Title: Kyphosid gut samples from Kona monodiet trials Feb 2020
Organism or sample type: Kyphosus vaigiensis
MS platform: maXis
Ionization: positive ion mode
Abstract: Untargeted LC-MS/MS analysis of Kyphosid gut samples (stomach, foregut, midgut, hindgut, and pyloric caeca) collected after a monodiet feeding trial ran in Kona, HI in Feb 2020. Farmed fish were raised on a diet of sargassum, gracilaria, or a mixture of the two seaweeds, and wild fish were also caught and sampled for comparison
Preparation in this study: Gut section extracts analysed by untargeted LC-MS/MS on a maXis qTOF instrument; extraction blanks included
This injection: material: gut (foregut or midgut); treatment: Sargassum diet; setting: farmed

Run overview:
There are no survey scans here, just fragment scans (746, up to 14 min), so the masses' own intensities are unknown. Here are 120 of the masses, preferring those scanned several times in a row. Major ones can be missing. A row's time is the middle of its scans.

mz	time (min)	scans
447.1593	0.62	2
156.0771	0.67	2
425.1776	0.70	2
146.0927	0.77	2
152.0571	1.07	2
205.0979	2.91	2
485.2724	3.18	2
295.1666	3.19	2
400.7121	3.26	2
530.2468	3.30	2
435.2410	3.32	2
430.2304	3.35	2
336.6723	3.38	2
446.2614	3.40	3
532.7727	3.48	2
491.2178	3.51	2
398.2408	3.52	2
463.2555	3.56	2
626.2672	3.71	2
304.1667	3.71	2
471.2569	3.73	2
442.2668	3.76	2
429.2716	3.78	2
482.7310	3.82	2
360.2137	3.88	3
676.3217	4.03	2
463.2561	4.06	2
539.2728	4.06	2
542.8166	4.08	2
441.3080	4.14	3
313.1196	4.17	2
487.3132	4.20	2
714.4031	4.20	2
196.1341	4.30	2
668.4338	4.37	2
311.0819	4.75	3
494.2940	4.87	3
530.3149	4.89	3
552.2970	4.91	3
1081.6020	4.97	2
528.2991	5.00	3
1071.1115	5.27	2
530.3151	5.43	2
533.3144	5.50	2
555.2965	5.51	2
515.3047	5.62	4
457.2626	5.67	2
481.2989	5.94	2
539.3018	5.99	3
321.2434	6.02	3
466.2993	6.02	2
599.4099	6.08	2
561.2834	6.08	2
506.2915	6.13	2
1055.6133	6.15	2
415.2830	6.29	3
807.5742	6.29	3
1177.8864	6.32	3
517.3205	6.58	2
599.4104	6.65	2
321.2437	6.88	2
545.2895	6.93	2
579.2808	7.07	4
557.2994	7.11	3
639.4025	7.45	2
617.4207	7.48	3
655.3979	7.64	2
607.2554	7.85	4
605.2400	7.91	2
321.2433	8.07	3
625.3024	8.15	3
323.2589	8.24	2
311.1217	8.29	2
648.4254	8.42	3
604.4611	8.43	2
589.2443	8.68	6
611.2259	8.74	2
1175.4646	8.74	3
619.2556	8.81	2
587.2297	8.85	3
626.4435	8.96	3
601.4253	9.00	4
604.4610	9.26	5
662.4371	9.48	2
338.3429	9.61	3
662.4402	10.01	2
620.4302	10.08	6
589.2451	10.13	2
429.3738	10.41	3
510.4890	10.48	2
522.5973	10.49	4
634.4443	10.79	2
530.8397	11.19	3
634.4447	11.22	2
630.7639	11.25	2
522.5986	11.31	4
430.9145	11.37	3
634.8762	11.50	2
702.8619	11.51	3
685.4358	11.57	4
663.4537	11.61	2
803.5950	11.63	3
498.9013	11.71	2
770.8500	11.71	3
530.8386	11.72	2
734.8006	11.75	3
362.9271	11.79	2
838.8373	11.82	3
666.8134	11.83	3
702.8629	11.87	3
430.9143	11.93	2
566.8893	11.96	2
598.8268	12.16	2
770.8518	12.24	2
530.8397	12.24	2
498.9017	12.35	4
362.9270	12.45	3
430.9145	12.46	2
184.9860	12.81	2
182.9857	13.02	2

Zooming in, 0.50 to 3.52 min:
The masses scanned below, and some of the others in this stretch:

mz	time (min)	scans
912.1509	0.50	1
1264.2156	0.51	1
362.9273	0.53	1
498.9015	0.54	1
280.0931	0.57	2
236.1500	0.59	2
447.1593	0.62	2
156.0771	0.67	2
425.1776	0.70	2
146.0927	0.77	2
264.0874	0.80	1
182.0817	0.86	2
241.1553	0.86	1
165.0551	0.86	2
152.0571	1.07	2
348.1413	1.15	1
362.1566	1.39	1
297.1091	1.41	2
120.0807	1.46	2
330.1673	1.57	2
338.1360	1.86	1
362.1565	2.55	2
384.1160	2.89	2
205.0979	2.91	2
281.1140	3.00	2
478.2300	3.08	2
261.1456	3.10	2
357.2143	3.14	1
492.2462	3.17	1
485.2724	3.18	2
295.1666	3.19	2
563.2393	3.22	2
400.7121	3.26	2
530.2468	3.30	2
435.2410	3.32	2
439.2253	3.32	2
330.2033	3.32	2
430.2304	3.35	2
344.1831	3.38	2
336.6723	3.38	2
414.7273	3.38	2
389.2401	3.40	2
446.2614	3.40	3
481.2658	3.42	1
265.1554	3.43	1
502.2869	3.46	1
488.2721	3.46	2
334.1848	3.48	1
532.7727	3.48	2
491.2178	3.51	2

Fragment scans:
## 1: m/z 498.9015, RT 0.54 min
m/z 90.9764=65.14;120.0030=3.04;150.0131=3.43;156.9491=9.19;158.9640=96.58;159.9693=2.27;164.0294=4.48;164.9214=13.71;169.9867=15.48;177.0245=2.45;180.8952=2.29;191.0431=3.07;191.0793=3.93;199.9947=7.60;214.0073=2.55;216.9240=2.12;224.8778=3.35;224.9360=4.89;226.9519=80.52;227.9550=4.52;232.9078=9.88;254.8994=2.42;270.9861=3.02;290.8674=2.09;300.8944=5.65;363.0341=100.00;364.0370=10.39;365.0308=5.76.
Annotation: Likely salt cluster ion.

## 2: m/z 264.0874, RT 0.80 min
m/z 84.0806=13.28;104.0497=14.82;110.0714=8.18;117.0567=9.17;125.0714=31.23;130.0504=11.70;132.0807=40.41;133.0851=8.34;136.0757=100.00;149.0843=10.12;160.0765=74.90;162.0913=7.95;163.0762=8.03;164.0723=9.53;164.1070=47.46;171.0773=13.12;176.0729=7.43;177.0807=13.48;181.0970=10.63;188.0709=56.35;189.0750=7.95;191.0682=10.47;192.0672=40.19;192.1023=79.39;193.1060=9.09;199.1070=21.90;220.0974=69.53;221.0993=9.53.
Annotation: Tentative formulas, best first: C13H14NO5+, score 0.87. Top candidate: [M+H]+ of C13H13NO5. Assuming C13H14NO5+: assigned ions: 220.0974 C12H14NO3+, 192.1023 C11H14NO2+, 188.0709 C11H10NO2+, 164.1070 C10H14NO+, 163.0762 C10H11O2+, 162.0913 C10H12NO+, 160.0765 C10H10NO+, 136.0757 C8H10NO+, 132.0807 C9H10N+, 130.0504 C5H8NO3+, 104.0497 C7H6N+, 84.0806 C5H10N+. Losses from the precursor: CO2 to 220.0974.

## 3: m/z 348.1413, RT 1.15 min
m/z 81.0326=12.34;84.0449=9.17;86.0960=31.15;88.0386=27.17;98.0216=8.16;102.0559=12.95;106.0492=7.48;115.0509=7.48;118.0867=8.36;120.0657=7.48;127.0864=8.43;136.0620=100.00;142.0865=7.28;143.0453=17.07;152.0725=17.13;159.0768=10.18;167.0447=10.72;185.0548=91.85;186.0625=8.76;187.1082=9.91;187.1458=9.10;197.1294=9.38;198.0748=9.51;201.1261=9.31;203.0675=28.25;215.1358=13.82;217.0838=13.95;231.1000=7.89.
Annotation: Ion formula probably C13H22N3O8+.
Peaks:
  217.0838 C11H11N3O2+•
  203.0675 C7H11N2O5+ (C6H11NO3 lost)
  197.1294 C10H17N2O2+ (C3H5NO6 lost)
  187.1082 C8H15N2O3+ (C5H7NO5 lost)
  185.0548 C7H9N2O4+ (C6H13NO4 lost)
  167.0447 C7H7N2O3+ (C6H15NO5 lost)
  159.0768 C6H11N2O3+ (C7H11NO5 lost)
  143.0453 C5H7N2O3+
  142.0865 C7H12NO2+
  127.0864 C6H11N2O+
  120.0657 C4H10NO3+
  118.0867 C5H12NO2+
  115.0509 C4H7N2O2+
  106.0492 C3H8NO3+
  102.0559 C4H8NO2+
  88.0386 C3H6NO2+
  86.0960 C5H12N+
  84.0449 C4H6NO+
  81.0326 C5H5O+

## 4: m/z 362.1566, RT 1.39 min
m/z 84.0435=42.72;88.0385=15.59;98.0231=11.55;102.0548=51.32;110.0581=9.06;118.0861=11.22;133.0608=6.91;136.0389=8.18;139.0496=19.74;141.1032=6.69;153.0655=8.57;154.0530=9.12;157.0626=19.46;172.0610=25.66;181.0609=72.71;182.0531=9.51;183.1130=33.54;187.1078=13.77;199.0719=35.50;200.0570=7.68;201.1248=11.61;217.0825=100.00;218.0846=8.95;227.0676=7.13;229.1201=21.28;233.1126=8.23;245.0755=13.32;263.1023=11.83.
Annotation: Tentatively Asp-Glu-Val, CC(C)C(NC(=O)C(CCC(=O)O)NC(=O)C(N)CC(=O)O)C(=O)O or a related isomer (C14H23N3O8, [M+H]+).
Peaks:
  263.1023 C13H15N2O4+
  245.0755 C9H13N2O6+ (C5H11NO2 lost)
  233.1126 C9H17N2O5+ (C5H7NO3 lost)
  229.1201 C13H15N3O+•
  227.0676 C9H11N2O5+ (C5H13NO3 lost)
  217.0825 C8H13N2O5+ (C6H11NO3 lost)
  201.1248 C12H15N3+•
  199.0719 C8H11N2O4+ (C6H13NO4 lost)
  187.1078 C8H15N2O3+ (C6H9NO5 lost)
  183.1130 C9H15N2O2+ (C5H9NO6 lost)
  181.0609 C8H9N2O3+ (C6H15NO5 lost)
  172.0610 C7H10NO4+ (C7H14N2O4 lost)
  157.0626 C9H7N3+•
  153.0655 C7H9N2O2+
  141.1032 C7H13N2O+
  139.0496 C6H7N2O2+
  136.0389 C7H6NO2+
  133.0608 C4H9N2O3+
  118.0861 C5H12NO2+
  102.0548 C4H8NO2+
  98.0231 C4H4NO2+
  88.0385 C3H6NO2+
  84.0435 C4H6NO+

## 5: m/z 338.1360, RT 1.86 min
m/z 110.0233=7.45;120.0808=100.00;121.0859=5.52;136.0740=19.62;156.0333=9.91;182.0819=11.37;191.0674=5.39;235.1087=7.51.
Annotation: Fragments with one fitting formula: 120.0808 C8H10N+, 110.0233 C5H4NO2+.

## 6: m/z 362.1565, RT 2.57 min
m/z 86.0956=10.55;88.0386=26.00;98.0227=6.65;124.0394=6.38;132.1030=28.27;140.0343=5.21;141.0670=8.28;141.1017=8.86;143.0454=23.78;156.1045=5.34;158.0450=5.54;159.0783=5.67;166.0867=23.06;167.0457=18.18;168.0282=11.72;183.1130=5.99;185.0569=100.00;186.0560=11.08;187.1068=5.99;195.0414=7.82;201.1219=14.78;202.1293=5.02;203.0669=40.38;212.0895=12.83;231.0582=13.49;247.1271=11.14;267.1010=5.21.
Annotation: Ion formula C14H24N3O8+; adduct and structure open.
Peaks:
  203.0669 C7H11N2O5+ (C7H13NO3 lost)
  187.1068 C8H15N2O3+ (C6H9NO5 lost)
  186.0560 C11H8NO2+
  183.1130 C9H15N2O2+ (C5H9NO6 lost)
  168.0282 C7H6NO4+ (C7H18N2O4 lost)
  167.0457 C7H7N2O3+ (C7H17NO5 lost)
  166.0867 C9H12NO2+ (C5H12N2O6 lost)
  158.0450 C6H8NO4+
  143.0454 C5H7N2O3+
  141.1017 C7H13N2O+
  140.0343 C6H6NO3+
  124.0394 C6H6NO2+
  98.0227 C4H4NO2+
  88.0386 C3H6NO2+
  86.0956 C5H12N+

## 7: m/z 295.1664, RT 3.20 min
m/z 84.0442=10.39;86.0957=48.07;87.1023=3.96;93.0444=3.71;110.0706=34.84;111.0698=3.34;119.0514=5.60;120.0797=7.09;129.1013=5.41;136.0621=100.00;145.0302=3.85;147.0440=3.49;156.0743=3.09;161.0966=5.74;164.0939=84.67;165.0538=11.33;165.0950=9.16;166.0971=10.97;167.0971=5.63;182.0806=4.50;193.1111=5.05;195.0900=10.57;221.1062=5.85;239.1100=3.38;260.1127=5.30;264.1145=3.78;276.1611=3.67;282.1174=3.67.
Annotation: Ion formula C15H23N2O4+; adduct and structure open. This scan alone may not settle the call.
Peaks:
  195.0900 C10H13NO3+•
  182.0806 C9H12NO3+ (C6H11NO lost)
  165.0538 C9H9O3+ (C6H14N2O lost)
  164.0939 C9H12N2O+•
  161.0966 C11H13O+ (C4H10N2O3 lost)
  129.1013 C6H13N2O+ (C9H10O3 lost)
  86.0957 C5H12N+
  84.0442 C4H6NO+

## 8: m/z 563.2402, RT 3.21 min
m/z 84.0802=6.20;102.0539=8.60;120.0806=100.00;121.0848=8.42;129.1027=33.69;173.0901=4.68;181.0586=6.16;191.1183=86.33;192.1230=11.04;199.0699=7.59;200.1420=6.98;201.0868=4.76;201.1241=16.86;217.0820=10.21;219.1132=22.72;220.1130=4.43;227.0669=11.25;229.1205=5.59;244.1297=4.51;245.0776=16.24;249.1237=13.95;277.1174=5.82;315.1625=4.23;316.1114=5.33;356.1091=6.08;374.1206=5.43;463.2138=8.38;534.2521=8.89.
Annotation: Fragments with one fitting formula: 129.1027 C6H13N2O+, 120.0806 C8H10N+, 84.0802 C5H10N+.

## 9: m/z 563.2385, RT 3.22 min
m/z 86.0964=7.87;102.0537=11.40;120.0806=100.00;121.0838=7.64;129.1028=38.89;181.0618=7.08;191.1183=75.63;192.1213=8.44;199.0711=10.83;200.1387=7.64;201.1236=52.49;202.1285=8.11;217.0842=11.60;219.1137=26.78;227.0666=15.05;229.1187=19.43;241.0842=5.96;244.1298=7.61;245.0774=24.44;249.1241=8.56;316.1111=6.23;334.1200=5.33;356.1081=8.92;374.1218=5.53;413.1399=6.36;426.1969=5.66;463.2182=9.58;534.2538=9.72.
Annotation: Fragments with one fitting formula: 129.1028 C6H13N2O+, 120.0806 C8H10N+, 86.0964 C5H12N+.

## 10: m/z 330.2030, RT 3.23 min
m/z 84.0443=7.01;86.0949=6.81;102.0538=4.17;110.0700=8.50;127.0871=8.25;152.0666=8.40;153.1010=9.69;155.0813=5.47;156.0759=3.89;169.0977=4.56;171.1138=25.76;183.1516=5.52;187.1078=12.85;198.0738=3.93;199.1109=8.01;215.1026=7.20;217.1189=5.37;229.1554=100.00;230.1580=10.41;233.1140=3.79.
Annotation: Ion C15H28N3O5+, likely [M+H]+ of C15H27N3O5; structure open.
Peaks:
  229.1554 C11H21N2O3+ (C4H7NO2 lost)
  217.1189 C9H17N2O4+ (C6H11NO lost)
  215.1026 C9H15N2O4+ (C6H13NO lost)
  199.1109 C14H15O+
  187.1078 C8H15N2O3+ (C7H13NO2 lost)
  171.1138 C8H15N2O2+ (C7H13NO3 lost)
  169.0977 C8H13N2O2+ (C7H15NO3 lost)
  155.0813 C7H11N2O2+ (C8H17NO3 lost)
  152.0666 C3H10N3O4+ (C12H18O lost)
  127.0871 C6H11N2O+
  84.0443 C4H6NO+

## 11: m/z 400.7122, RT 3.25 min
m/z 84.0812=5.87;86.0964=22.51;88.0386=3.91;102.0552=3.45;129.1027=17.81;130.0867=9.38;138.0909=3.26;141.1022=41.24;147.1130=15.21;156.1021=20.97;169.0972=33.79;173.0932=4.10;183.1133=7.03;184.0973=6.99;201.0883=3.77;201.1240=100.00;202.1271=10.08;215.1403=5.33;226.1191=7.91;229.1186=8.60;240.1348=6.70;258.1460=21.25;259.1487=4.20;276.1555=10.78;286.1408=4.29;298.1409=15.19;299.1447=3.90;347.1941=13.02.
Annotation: Fragments with one fitting formula: 156.1021 C8H14NO2+, 130.0867 C6H12NO2+, 129.1027 C6H13N2O+, 86.0964 C5H12N+, 84.0812 C5H10N+.

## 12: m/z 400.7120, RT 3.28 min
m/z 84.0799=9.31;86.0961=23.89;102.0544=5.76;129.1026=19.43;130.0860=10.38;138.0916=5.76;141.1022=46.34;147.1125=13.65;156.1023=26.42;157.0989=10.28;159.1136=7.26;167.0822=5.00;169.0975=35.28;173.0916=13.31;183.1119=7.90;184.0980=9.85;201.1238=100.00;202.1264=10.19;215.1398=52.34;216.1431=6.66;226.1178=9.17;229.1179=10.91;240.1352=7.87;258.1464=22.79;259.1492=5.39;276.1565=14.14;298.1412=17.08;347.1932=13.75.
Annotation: Fragments with one fitting formula: 173.0916 C7H13N2O3+, 156.1023 C8H14NO2+, 147.1125 C6H15N2O2+, 138.0916 C8H12NO+, 129.1026 C6H13N2O+, 102.0544 C4H8NO2+, 86.0961 C5H12N+, 84.0799 C5H10N+.

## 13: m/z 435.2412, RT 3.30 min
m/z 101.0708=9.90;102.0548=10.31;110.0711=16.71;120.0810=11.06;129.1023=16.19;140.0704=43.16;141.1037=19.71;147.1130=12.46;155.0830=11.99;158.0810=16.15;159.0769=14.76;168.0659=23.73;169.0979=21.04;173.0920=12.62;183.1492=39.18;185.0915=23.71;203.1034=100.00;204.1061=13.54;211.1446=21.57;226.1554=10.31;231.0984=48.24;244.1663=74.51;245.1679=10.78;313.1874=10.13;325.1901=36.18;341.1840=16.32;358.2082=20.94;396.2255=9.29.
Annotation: Reads as magnesium adduct ion (MgC15H38N3O8Na+).

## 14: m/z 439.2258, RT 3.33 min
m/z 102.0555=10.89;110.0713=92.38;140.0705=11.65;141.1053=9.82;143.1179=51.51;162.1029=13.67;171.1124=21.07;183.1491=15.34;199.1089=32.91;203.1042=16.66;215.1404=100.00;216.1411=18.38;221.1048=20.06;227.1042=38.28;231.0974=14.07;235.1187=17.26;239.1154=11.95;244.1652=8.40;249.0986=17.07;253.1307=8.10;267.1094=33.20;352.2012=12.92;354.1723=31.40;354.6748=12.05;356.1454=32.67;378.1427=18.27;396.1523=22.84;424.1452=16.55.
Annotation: Fragments with one fitting formula: 102.0555 C4H8NO2+.

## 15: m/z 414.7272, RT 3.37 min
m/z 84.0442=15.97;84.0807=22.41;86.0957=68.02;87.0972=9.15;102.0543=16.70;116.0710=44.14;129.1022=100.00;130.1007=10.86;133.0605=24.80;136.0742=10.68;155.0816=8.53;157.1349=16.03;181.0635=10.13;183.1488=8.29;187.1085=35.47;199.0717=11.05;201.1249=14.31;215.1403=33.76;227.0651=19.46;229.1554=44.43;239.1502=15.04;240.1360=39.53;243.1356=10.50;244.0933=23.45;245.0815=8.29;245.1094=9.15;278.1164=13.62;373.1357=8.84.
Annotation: Fragments with one fitting formula: 116.0710 C5H10NO2+, 102.0543 C4H8NO2+, 86.0957 C5H12N+, 84.0807 C5H10N+, 84.0442 C4H6NO+.

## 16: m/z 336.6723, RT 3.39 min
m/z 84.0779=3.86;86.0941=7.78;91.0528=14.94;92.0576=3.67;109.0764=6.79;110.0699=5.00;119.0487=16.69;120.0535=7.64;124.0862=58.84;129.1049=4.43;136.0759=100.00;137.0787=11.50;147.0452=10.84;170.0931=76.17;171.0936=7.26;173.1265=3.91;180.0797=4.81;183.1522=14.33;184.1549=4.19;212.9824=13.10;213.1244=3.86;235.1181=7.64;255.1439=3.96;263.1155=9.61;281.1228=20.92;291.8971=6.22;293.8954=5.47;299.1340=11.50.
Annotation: Fragments with one fitting formula: 124.0862 C6H10N3+, 109.0764 C6H9N2+.

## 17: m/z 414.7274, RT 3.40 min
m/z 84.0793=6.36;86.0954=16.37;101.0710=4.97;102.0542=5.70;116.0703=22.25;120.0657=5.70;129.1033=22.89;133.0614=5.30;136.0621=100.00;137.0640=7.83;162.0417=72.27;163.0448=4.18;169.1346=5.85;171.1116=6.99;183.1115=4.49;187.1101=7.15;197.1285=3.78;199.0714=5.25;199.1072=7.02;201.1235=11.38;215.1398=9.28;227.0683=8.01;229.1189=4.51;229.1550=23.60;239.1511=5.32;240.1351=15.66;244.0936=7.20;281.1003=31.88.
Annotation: Fragments with one fitting formula: 169.1346 C9H17N2O+, 129.1033 C6H13N2O+, 120.0657 C4H10NO3+, 116.0703 C5H10NO2+, 102.0542 C4H8NO2+, 86.0954 C5H12N+.

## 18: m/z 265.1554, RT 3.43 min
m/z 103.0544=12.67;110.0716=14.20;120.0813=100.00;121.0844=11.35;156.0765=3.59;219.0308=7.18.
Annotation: [M+H]+ of C14H20N2O3; probably Phenylalanylvaline, CC(C)C(NC(=O)C(N)Cc1ccccc1)C(=O)O or a near isomer.
Peaks:
  120.0813 C8H10N+ (C6H11NO3 lost)
  103.0544 C8H7+ (C6H14N2O3 lost)

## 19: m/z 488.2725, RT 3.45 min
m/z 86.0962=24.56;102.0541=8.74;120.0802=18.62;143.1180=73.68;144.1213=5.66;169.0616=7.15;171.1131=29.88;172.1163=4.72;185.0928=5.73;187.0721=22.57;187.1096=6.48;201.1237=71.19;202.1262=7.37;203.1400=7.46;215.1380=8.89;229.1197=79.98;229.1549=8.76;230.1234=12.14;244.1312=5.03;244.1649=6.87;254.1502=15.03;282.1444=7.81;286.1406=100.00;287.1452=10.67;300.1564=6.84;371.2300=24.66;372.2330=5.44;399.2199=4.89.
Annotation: Ion formula probably C21H38N5O8+. This ion alone may not settle the call.
Peaks:
  371.2300 C17H31N4O5+ (C4H7NO3 lost)
  300.1564 C13H22N3O5+ (C8H16N2O3 lost)
  286.1406 C12H20N3O5+
  282.1444 C13H20N3O4+
  254.1502 C12H20N3O3+
  244.1649 C11H22N3O3+
  229.1549 C11H21N2O3+
  229.1197 C10H17N2O4+
  203.1400 C9H19N2O3+
  201.1237 C9H17N2O3+
  187.0721 C7H11N2O4+
  185.0928 C8H13N2O3+
  171.1131 C8H15N2O2+
  169.0616 C7H9N2O3+
  143.1180 C7H15N2O+
  120.0802 C8H10N+
  102.0541 C4H8NO2+
  86.0962 C5H12N+

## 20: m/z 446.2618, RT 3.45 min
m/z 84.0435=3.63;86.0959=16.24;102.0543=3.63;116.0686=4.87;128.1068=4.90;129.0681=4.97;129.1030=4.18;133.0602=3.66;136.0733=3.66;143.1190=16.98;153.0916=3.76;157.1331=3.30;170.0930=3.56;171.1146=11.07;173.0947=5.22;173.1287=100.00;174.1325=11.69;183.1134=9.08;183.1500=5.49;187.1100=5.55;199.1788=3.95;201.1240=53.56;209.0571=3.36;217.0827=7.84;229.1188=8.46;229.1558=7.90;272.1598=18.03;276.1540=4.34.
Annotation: Ion C19H36N5O7+, likely [M+H]+ of C19H35N5O7; structure open.
Peaks:
  276.1540 C11H22N3O5+ (C8H14N2O2 lost)
  272.1598 C12H22N3O4+ (C7H14N2O3 lost)
  229.1558 C11H21N2O3+
  229.1188 C10H17N2O4+
  217.0827 C8H13N2O5+
  201.1240 C9H17N2O3+
  183.1500 C10H19N2O+
  183.1134 C9H15N2O2+
  173.1287 C8H17N2O2+
  129.1030 C6H13N2O+
  128.1068 C7H14NO+
  86.0959 C5H12N+

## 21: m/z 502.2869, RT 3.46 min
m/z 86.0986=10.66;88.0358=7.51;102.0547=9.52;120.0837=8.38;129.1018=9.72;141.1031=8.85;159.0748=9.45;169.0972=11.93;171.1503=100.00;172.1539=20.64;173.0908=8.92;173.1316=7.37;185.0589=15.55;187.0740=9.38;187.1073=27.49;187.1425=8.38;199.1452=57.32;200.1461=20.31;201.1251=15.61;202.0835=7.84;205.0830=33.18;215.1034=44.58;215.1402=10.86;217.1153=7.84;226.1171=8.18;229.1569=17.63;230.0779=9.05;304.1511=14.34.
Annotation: Ion formula probably C22H40N5O8+. This ion alone may not settle the call.
Peaks:
  304.1511 C12H22N3O6+ (C10H18N2O2 lost)
  230.0779 C8H12N3O5+
  229.1569 C14H19N3+•
  215.1402 C10H19N2O3+
  215.1034 C9H15N2O4+
  205.0830 C7H13N2O5+
  201.1251 C12H15N3+•
  199.1452 C10H19N2O2+
  187.1073 C8H15N2O3+
  185.0589 C12H9O2+
  173.1316 C13H17+
  169.0972 C8H13N2O2+
  141.1031 C7H13N2O+
  129.1018 C6H13N2O+
  102.0547 C4H8NO2+

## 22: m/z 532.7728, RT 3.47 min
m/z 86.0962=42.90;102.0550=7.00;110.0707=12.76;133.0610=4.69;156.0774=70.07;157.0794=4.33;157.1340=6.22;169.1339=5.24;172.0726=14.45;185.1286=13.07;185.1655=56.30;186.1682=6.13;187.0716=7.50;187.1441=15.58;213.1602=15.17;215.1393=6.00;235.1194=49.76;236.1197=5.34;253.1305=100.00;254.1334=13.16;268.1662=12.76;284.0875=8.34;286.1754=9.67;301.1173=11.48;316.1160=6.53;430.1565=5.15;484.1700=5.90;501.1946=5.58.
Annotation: Fragments with one fitting formula: 169.1339 C9H17N2O+, 157.1340 C8H17N2O+, 110.0707 C5H8N3+, 102.0550 C4H8NO2+, 86.0962 C5H12N+.

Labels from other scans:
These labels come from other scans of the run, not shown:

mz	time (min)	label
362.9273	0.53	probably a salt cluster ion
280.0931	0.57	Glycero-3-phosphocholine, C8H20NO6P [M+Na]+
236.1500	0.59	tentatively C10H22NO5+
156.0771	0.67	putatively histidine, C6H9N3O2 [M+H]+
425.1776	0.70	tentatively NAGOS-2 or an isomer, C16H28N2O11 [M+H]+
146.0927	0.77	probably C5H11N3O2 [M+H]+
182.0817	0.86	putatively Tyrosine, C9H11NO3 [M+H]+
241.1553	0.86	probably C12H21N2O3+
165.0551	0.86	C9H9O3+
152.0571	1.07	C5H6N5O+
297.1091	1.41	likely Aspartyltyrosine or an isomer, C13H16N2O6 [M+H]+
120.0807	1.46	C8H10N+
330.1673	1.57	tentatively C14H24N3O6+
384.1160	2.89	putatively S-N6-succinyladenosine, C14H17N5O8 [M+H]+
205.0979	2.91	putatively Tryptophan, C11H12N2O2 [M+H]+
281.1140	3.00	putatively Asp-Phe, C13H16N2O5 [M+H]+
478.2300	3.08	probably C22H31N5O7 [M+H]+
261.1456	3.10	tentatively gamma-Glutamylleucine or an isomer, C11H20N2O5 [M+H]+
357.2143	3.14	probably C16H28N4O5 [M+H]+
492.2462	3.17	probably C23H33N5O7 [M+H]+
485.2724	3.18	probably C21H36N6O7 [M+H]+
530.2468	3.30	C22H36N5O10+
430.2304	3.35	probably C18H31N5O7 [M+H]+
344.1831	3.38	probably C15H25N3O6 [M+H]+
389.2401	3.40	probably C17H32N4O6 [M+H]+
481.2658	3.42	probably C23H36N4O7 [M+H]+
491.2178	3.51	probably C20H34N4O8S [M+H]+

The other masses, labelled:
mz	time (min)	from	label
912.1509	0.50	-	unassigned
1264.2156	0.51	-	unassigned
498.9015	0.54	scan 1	probably a salt cluster ion
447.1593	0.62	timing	probably [M+Na]+ of the molecule that gives 425.1776 (tentatively NAGOS-2 or an isomer)
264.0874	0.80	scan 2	unassigned
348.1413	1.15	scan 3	tentatively C13H22N3O8+
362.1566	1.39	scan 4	tentatively Asp-Glu-Val or an isomer, C14H23N3O8 [M+H]+
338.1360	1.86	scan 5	unassigned
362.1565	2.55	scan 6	C14H24N3O8+
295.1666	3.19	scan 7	probably C15H23N2O4+
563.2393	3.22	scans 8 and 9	unassigned
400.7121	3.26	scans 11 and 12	unassigned
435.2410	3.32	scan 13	probably a magnesium adduct ion
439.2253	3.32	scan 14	unassigned
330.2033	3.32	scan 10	probably C15H27N3O5 [M+H]+
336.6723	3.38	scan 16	unassigned
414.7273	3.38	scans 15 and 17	unassigned
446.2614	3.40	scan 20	probably C19H35N5O7 [M+H]+
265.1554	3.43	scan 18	likely Phenylalanylvaline or an isomer, C14H20N2O3 [M+H]+
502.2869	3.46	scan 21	tentatively C22H40N5O8+
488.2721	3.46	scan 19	tentatively C21H38N5O8+
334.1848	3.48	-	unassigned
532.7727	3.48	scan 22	unassigned

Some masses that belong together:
- At 0.70 min, 2 masses probably come from one molecule, tentatively NAGOS-2 or an isomer (C16H28N2O11): 425.1776 [M+H]+ and 447.1593 [M+Na]+.